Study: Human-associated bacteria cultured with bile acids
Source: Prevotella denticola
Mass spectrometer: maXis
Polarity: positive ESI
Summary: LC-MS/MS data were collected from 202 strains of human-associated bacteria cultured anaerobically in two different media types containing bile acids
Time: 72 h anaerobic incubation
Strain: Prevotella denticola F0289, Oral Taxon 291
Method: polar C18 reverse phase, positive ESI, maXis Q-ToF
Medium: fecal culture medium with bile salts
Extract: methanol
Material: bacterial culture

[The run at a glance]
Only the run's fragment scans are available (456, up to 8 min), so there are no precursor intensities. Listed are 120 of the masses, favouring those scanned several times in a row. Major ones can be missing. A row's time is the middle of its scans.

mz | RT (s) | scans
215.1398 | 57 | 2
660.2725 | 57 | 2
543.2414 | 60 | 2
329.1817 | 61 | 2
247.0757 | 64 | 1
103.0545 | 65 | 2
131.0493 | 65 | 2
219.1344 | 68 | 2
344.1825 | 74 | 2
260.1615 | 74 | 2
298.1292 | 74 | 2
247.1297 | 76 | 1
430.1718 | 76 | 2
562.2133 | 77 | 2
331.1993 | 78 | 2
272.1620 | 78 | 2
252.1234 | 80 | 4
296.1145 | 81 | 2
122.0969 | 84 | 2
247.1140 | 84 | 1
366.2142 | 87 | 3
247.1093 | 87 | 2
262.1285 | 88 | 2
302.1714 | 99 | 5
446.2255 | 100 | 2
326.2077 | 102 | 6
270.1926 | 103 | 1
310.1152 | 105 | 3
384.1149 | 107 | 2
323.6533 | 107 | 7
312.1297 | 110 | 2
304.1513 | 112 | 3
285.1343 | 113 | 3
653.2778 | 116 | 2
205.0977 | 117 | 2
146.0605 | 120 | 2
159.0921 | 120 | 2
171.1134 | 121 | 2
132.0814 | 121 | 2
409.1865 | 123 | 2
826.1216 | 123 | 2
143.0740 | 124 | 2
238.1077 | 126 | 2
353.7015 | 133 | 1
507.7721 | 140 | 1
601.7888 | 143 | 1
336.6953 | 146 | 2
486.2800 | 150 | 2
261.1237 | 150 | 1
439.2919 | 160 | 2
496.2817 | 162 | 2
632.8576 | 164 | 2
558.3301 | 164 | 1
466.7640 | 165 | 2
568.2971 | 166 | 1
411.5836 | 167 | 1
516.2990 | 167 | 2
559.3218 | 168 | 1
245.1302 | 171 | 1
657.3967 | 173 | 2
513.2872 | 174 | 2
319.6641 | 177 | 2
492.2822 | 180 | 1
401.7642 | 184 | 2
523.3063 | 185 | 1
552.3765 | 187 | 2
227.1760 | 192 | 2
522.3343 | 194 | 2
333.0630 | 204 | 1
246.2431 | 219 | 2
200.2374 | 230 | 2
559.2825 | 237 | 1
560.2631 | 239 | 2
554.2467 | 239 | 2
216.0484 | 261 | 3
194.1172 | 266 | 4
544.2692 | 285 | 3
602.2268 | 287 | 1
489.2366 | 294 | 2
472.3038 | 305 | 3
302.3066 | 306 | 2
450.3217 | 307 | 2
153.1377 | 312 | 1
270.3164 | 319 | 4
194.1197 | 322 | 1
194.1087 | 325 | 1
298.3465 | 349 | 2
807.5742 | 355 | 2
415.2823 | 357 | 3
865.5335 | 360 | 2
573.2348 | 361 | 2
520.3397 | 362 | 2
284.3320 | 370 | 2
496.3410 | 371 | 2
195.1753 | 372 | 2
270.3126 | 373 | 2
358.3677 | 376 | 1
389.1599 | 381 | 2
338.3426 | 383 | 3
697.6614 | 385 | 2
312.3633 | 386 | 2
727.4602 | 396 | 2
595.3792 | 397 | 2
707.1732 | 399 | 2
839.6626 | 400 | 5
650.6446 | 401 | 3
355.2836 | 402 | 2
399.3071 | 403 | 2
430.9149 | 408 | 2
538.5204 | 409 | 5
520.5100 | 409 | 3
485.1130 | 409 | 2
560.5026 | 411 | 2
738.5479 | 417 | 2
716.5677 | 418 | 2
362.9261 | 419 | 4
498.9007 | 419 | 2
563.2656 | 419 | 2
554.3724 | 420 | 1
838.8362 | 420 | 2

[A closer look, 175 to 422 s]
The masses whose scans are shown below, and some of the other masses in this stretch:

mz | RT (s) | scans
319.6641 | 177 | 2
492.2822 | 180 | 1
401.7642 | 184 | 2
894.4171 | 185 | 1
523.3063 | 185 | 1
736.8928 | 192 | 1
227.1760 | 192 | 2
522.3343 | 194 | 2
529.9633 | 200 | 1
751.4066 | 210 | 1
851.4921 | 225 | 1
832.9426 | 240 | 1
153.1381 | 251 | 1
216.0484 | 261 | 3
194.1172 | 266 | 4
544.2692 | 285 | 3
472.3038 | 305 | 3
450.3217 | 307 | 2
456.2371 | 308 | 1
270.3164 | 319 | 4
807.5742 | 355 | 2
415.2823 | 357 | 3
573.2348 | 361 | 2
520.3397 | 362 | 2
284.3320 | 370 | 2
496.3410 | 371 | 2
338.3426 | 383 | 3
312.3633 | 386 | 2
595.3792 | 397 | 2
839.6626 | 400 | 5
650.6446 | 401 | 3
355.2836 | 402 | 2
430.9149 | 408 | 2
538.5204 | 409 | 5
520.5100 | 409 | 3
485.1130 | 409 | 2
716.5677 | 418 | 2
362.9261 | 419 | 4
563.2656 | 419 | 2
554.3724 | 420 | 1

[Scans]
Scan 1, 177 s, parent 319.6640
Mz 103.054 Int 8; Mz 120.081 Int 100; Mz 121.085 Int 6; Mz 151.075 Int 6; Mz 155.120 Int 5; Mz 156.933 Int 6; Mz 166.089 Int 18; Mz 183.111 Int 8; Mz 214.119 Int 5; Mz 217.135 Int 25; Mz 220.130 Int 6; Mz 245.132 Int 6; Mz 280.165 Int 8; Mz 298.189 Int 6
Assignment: By mass alone: 103.054 C8H7+.

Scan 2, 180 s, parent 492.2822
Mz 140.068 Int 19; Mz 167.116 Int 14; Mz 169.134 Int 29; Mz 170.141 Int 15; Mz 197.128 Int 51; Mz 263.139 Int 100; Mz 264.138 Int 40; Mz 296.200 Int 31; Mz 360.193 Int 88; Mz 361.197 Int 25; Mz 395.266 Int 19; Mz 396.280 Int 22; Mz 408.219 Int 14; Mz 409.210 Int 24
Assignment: By mass alone: 169.134 C9H17N2O+.

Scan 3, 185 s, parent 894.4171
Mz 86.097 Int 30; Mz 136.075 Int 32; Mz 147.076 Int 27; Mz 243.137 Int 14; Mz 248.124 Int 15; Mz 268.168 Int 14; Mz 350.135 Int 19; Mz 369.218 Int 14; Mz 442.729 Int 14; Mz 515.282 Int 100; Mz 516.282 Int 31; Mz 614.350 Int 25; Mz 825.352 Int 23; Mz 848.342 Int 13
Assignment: By mass alone: 147.076 C5H11N2O3+, 86.097 C5H12N+. Commonly read as 86.097 (leucine or isoleucine immonium), though other structures fit.

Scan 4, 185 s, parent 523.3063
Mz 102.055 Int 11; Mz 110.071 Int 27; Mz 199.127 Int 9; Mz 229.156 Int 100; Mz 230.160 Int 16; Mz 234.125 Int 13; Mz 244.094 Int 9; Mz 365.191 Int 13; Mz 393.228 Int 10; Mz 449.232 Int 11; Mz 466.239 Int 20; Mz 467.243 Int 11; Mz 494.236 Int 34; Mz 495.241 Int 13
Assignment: By mass alone: 110.071 C5H8N3+, 102.055 C4H8NO2+. Commonly read as 110.071 (histidine immonium), though other structures fit.

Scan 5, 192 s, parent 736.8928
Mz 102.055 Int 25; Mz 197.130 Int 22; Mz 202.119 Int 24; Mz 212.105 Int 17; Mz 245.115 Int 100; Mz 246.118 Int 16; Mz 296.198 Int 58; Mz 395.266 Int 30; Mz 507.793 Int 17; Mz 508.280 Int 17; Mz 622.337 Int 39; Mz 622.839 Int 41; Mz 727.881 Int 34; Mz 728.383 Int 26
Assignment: By mass alone: 102.055 C4H8NO2+.

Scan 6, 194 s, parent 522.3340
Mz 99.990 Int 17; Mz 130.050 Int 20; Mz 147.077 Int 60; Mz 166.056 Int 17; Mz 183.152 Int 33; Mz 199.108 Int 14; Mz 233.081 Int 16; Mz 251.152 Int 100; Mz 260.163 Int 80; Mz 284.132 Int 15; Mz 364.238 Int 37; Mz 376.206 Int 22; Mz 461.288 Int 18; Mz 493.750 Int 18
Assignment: By mass alone: 147.077 C5H11N2O3+, 130.050 C5H8NO3+.

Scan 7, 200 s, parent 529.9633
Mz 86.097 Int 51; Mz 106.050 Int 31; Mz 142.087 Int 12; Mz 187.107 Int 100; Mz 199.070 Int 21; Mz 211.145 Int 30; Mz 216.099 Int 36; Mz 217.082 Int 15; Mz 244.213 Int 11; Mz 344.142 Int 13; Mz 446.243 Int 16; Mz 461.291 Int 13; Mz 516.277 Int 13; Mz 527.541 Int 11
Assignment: By mass alone: 106.050 C3H8NO3+, 86.097 C5H12N+. Commonly read as 86.097 (leucine or isoleucine immonium), though other structures fit.

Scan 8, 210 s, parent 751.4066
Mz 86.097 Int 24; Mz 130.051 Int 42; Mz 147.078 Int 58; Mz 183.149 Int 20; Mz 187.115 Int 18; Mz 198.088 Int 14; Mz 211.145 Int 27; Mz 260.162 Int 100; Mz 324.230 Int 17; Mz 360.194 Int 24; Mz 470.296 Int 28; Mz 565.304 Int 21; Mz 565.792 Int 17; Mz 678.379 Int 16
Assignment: By mass alone: 130.051 C5H8NO3+, 86.097 C5H12N+. Commonly read as 86.097 (leucine or isoleucine immonium), though other structures fit.

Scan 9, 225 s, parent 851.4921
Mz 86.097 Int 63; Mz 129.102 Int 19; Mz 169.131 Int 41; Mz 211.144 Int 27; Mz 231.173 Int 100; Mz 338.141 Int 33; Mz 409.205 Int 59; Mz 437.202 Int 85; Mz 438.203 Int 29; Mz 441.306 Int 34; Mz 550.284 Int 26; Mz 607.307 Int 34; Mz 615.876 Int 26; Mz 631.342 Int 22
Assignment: By mass alone: 86.097 C5H12N+. Commonly read as 86.097 (leucine or isoleucine immonium), though other structures fit.

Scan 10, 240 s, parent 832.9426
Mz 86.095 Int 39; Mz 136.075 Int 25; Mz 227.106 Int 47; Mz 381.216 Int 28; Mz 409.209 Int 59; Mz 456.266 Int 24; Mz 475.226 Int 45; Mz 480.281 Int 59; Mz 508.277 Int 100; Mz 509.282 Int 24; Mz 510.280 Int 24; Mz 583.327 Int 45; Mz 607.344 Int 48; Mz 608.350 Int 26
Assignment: Unassigned.

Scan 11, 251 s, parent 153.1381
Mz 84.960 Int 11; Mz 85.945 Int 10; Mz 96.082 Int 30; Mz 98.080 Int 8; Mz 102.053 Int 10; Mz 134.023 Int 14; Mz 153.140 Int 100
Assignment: Ion formula probably C9H17N2+.

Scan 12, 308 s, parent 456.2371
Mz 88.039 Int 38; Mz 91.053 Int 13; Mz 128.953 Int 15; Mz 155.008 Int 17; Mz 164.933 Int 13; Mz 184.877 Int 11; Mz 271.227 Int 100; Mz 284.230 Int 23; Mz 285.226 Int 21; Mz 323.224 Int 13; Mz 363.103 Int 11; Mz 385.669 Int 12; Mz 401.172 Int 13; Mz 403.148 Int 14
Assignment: A weak lead: LPS 13:0, C19H38NO9P, [M+H]+.

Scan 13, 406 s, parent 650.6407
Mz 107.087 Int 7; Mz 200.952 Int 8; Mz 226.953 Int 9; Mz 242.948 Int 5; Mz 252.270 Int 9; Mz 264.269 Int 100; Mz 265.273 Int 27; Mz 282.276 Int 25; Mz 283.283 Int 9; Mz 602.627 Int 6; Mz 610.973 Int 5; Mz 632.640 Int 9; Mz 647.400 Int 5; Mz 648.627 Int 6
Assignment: Ion C42H84NO3+, likely [M+H]+ of C42H83NO3; structure open. (p = 0.84). Likely class: Sphingolipids. A better scan would help confirm this.
Fragment ions: 602.627 C41H80NO+ (loss of CH4O2) | 264.269 C18H34N+ | 252.270 C17H34N+

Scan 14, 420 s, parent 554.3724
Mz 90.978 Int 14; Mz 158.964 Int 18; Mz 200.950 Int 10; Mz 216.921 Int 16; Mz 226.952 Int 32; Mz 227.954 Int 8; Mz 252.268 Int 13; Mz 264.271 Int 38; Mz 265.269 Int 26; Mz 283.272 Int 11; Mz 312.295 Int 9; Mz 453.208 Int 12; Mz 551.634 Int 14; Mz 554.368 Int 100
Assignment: No confident match or formula.

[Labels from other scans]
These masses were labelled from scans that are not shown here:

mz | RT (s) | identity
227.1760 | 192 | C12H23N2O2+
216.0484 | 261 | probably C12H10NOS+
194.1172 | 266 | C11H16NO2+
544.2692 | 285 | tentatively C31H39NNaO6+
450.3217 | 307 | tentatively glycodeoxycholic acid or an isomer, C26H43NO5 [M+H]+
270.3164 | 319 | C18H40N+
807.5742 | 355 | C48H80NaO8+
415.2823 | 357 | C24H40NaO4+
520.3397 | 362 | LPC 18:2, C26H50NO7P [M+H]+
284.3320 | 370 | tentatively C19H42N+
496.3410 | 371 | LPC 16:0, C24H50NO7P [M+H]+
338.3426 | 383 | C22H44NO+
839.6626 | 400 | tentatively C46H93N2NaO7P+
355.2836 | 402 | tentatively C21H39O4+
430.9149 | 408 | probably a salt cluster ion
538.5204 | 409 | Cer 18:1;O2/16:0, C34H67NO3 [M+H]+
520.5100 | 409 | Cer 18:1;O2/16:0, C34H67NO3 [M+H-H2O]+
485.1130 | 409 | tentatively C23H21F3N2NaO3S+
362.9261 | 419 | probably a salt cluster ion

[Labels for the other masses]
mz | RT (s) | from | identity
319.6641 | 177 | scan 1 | unknown
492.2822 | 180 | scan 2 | unknown
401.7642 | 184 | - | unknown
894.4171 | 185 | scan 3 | unknown
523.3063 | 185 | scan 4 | unknown
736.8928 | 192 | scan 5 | unknown
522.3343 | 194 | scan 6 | unknown
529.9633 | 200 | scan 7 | unknown
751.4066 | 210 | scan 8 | unknown
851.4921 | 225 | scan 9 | unknown
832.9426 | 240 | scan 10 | unknown
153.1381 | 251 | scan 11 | tentatively C9H17N2+
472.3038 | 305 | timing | probably [M+Na]+ of the molecule that gives 450.3217 (tentatively glycodeoxycholic acid or an isomer)
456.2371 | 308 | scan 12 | tentatively LPS 13:0, C19H38NO9P [M+H]+, often an added standard
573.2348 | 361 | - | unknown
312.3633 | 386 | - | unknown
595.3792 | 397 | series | probably an ethoxylated polymer, one of a series 44.026 Da apart in neutral mass
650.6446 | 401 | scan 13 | probably C42H83NO3 [M+H]+
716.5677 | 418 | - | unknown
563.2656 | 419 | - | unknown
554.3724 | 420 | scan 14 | unknown

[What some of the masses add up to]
- At 307 s, 2 masses probably come from one molecule, tentatively glycodeoxycholic acid or an isomer (C26H43NO5): 450.3217 [M+H]+ and 472.3038 [M+Na]+.